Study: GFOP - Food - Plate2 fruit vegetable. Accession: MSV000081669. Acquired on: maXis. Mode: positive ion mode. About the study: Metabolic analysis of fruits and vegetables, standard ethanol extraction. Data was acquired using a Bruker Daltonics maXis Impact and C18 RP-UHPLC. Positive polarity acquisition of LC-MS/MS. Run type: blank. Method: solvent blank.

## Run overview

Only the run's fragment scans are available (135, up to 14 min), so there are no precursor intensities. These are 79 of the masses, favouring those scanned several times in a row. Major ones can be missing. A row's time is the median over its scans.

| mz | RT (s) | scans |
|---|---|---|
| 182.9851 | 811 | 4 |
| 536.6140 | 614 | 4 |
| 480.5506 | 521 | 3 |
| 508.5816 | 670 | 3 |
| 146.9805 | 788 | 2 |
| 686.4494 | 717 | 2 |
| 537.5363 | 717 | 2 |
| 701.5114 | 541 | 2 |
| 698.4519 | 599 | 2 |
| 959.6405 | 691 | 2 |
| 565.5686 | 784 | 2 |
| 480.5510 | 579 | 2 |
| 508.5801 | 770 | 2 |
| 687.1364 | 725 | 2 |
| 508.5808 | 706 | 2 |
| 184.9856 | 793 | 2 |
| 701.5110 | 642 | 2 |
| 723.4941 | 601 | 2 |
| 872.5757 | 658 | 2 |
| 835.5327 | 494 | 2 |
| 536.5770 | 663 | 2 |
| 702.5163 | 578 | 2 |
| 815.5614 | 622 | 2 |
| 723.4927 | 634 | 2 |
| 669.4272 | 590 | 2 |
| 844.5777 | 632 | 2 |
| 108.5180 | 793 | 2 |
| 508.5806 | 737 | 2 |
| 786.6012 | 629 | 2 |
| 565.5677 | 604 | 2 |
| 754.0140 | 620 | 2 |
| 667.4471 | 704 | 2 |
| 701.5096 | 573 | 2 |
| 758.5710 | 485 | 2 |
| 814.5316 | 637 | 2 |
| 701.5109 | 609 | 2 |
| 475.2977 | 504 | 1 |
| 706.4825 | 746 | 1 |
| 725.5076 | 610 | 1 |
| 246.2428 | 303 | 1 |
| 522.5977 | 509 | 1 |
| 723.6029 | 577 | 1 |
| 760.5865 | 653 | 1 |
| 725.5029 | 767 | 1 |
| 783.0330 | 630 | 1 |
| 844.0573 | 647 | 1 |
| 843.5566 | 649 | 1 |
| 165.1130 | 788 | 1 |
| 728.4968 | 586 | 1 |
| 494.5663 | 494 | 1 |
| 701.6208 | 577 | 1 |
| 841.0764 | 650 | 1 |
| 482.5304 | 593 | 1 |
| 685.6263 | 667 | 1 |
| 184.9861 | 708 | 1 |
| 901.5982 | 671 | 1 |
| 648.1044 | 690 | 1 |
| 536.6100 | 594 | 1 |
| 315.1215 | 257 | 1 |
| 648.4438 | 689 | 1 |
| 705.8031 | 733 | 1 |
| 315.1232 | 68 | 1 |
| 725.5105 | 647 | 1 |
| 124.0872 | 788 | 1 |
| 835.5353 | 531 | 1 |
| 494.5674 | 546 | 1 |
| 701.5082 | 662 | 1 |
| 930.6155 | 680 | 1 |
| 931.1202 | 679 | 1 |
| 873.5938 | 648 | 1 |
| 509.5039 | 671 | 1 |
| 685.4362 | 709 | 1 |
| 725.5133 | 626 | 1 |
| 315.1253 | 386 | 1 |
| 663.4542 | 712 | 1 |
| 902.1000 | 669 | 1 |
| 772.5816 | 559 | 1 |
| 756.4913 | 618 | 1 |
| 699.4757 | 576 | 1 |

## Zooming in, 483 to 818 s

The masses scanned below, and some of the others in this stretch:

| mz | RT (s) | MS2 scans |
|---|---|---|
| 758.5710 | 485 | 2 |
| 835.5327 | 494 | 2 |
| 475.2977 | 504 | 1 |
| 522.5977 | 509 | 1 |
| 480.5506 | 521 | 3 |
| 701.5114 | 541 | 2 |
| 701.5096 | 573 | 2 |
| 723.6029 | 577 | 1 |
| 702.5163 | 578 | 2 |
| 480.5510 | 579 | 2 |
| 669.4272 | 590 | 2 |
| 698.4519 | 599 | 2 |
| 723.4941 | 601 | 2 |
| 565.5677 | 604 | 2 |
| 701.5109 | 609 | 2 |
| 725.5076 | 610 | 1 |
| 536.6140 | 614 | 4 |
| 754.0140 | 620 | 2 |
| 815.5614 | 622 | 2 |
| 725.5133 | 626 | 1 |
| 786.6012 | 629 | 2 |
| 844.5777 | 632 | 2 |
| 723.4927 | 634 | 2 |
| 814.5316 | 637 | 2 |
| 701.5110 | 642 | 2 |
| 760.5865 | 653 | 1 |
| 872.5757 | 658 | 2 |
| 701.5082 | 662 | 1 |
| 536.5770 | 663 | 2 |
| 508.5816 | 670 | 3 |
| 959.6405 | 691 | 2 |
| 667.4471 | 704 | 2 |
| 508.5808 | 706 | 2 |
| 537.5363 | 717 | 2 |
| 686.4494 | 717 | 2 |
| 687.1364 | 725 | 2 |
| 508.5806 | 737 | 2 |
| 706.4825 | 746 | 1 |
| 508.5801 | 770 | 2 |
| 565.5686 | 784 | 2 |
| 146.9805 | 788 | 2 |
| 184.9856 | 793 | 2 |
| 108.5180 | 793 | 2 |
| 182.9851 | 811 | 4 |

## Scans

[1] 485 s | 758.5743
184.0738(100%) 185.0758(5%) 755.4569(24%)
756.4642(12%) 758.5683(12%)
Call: Probably PC 34:2, C42H80NO8P, as [M+H]+. This scan alone may not settle the call. (p = 0.87)

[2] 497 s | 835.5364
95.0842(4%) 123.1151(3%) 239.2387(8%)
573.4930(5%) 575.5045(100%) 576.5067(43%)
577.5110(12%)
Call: A weak lead: PI 34:2, C43H79O13P, [M+H]+. (p = 0.57)

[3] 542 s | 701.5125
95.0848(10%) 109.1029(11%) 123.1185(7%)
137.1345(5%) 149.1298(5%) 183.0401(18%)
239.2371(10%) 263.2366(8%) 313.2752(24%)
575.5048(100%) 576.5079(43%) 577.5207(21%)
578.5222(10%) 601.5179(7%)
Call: [M+H]+ of C39H73O8P; a weak lead is 1-palmitoyl-2-linoleoyl-glycero-3-phosphoethanol, CCCCCC=CCC=CCCCCCCCC(=O)OC(COC(=O)CCCCCCCCCCCCCCC)COP(=O)(O)OCC or something close to it. (p = 0.55) Likely class: Glycerophospholipids.

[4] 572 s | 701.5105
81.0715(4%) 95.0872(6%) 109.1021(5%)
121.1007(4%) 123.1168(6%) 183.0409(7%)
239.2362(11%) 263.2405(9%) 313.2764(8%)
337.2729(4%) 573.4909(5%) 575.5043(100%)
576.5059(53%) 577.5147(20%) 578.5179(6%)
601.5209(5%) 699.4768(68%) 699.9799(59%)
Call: [M+H]+ of C39H73O8P; a weak lead is 1-palmitoyl-2-linoleoyl-glycero-3-phosphoethanol, CCCCCC=CCC=CCCCCCCCC(=O)OC(COC(=O)CCCCCCCCCCCCCCC)COP(=O)(O)OCC or something close to it. (p = 0.65) Likely class: Glycerophospholipids.

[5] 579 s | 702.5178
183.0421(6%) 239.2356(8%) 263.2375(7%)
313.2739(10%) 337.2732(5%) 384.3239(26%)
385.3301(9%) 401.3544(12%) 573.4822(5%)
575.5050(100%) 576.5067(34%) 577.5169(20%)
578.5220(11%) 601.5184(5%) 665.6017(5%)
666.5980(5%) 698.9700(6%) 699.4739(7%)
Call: Tentative composition C39H74O8P+. What was isolated is the M+1 isotope of that ion. (p = 0.69)

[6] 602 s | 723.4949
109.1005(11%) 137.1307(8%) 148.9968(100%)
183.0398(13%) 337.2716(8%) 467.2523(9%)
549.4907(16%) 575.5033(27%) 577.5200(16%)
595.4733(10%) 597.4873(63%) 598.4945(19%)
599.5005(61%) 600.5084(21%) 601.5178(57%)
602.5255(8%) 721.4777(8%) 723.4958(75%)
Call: Likely formula C41H71O8P ([M+H]+, ion C41H72O8P+). This scan alone may not settle the call. (p = 0.86)

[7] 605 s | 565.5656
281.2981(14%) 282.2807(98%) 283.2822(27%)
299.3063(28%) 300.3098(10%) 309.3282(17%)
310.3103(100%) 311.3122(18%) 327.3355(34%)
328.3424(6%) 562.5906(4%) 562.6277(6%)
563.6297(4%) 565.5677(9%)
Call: [M+H]+ of C36H72N2O2; a weak lead is N-[2-(hexadecanoylamino)ethyl]octadecanamide, CCCCCCCCCCCCCCCCCC(=O)NCCNC(=O)CCCCCCCCCCCCCCC or something close to it. (p = 0.52). Likely class: Fatty Acyls.
Candidates for C36H72N2O2 [M+H]+, with the chance of each:
N-[2-(hexadecanoylamino)ethyl]octadecanamide, CCCCCCCCCCCCCCCCCC(=O)NCCNC(=O)CCCCCCCCCCCCCCC: 0.43
not listed: 0.57

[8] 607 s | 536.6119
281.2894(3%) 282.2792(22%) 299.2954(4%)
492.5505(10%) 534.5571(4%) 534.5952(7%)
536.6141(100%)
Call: Tentative composition C37H78N+.

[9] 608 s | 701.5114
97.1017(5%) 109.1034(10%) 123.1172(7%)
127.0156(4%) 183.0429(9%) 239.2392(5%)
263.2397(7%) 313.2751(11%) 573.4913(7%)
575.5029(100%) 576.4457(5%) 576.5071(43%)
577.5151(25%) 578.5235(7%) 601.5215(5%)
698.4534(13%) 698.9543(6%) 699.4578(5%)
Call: [M+H]+ of C39H73O8P; a weak lead is 1-palmitoyl-2-linoleoyl-glycero-3-phosphoethanol, CCCCCC=CCC=CCCCCCCCC(=O)OC(COC(=O)CCCCCCCCCCCCCCC)COP(=O)(O)OCC or something close to it. (p = 0.54) Likely class: Glycerophospholipids. This scan alone may not settle the call.

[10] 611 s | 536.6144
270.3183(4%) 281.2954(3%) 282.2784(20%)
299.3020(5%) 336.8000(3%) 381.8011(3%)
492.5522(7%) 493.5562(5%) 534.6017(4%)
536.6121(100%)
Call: Tentative composition C37H78N+.

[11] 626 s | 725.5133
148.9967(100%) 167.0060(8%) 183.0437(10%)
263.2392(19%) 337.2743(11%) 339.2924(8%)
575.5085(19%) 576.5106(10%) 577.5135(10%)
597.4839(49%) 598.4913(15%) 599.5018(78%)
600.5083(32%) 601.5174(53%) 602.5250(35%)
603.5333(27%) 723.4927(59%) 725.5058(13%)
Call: Likely formula C39H75O8P ([M+Na]+, ion C39H75NaO8P+). (p = 0.94) Likely class: Glycerophospholipids.

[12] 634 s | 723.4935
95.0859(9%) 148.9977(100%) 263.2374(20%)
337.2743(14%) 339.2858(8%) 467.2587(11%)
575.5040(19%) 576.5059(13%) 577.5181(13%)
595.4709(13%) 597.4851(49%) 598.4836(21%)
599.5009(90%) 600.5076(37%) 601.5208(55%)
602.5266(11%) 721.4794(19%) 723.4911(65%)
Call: Candidate ion formulas, none certain: C36H72N2O10P+, score 0.10.

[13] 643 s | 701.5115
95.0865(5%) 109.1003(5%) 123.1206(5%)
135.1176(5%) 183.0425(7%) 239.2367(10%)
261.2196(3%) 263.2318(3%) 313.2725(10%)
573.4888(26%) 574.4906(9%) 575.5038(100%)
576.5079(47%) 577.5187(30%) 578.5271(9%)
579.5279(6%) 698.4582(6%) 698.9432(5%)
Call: [M+H]+ of C39H73O8P; a weak lead is 1-palmitoyl-2-linoleoyl-glycero-3-phosphoethanol, CCCCCC=CCC=CCCCCCCCC(=O)OC(COC(=O)CCCCCCCCCCCCCCC)COP(=O)(O)OCC or something close to it. (p = 0.55) Likely class: Glycerophospholipids.

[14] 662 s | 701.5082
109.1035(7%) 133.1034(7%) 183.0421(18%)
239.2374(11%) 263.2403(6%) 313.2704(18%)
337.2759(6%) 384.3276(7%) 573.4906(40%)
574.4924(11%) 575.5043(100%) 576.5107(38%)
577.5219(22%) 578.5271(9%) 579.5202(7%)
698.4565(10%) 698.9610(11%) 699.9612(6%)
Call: [M+H]+ of C39H73O8P; a weak lead is CCCCCC=CCC=CCCCCCCCC(=O)OCC(COP(=O)(O)OCC)OC(=O)CCCCCCCCCCCCCCC or something close to it. (p = 0.53) Likely class: Glycerophospholipids.

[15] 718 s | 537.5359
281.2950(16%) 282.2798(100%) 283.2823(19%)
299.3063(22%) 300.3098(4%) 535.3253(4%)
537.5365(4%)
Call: [M+H]+ of C34H68N2O2; a weak lead is N-[2-(hexadecanoylamino)ethyl]hexadecanamide, CCCCCCCCCCCCCCCC(=O)NCCNC(=O)CCCCCCCCCCCCCCC or something close to it. (p = 0.68) Likely class: Fatty Acyls.

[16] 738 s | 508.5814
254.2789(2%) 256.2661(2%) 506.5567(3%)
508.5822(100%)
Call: Tentative composition C35H74N+. This scan alone may not settle the call.

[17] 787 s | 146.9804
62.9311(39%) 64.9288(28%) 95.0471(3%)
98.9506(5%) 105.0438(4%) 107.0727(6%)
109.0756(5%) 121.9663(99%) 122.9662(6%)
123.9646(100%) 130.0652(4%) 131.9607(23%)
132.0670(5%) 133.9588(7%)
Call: Reads as inorganic or metal-containing ion. (p = 0.80)

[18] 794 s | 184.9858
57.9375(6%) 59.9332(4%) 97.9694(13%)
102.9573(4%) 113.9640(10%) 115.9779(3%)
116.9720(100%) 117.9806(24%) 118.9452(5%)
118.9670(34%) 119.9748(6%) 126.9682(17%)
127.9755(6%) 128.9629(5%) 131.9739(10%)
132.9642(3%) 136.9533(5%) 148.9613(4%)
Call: Reads as inorganic or metal-containing ion. (p = 0.80)

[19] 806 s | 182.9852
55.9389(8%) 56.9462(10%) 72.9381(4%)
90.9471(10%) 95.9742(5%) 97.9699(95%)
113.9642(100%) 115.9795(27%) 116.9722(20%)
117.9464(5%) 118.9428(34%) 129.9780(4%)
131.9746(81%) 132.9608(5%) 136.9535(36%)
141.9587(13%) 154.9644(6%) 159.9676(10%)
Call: Reads as inorganic or metal-containing ion. (p = 0.80)

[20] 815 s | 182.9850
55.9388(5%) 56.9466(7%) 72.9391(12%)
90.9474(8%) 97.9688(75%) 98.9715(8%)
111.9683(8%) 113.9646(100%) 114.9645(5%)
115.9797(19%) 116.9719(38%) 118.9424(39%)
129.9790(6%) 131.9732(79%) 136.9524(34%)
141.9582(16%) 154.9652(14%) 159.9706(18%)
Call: Reads as inorganic or metal-containing ion. (p = 0.80)

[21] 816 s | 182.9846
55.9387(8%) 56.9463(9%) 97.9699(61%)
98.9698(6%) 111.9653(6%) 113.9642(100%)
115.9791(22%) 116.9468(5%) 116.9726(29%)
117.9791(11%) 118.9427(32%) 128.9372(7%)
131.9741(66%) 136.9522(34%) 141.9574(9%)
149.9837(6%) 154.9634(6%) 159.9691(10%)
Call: Reads as inorganic or metal-containing ion. (p = 0.80)

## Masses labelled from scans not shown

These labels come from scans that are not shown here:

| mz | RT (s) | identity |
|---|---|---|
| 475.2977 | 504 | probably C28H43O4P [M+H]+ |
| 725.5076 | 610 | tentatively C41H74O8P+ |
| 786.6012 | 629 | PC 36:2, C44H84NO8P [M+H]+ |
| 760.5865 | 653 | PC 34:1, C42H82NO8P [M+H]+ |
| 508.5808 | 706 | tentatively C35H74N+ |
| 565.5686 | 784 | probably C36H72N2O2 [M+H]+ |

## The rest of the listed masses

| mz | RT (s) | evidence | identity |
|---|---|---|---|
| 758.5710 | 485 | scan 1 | likely PC 34:2, C42H80NO8P [M+H]+ |
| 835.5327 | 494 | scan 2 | tentatively PI 34:2, C43H79O13P [M+H]+ |
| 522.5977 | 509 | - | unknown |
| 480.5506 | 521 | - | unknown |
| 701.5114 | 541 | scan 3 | tentatively 1-palmitoyl-2-linoleoyl-glycero-3-phosphoethanol or an isomer, C39H73O8P [M+H]+ |
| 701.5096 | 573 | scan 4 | tentatively 1-palmitoyl-2-linoleoyl-glycero-3-phosphoethanol or an isomer, C39H73O8P [M+H]+ |
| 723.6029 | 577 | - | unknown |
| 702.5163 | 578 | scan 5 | perhaps an isotope peak of C39H74O8P+ |
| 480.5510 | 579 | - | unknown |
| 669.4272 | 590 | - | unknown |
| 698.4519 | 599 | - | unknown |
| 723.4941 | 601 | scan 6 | probably C41H71O8P [M+H]+ |
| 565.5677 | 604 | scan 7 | tentatively N-[2-(hexadecanoylamino)ethyl]octadecanamide or an isomer, C36H72N2O2 [M+H]+, usually a lab contaminant |
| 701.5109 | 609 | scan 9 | tentatively 1-palmitoyl-2-linoleoyl-glycero-3-phosphoethanol or an isomer, C39H73O8P [M+H]+ |
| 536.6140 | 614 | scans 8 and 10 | tentatively C37H78N+ |
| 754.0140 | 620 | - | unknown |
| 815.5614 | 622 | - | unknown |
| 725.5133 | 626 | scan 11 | probably C39H75O8P [M+Na]+ |
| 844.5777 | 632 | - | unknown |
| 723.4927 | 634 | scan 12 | unknown |
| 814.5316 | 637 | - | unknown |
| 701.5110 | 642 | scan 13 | tentatively 1-palmitoyl-2-linoleoyl-glycero-3-phosphoethanol or an isomer, C39H73O8P [M+H]+ |
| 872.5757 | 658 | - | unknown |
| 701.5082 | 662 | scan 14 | tentatively CCCCCC=CCC=CCCCCCCCC(=O)OCC(COP(=O)(O)OCC)OC(=O)CCCCCCCCCCCCCCC or an isomer, C39H73O8P [M+H]+ |
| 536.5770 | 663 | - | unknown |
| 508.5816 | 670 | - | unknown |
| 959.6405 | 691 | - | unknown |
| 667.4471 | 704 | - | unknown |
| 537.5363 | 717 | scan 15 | tentatively N-[2-(hexadecanoylamino)ethyl]hexadecanamide or an isomer, C34H68N2O2 [M+H]+, usually a lab contaminant |
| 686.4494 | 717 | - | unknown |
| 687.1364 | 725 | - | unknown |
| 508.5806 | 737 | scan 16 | tentatively C35H74N+ |
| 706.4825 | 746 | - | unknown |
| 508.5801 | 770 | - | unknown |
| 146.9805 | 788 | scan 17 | probably an inorganic or metal-containing ion |
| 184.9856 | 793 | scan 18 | probably an inorganic or metal-containing ion |
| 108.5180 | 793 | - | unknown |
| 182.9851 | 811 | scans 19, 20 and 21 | probably an inorganic or metal-containing ion |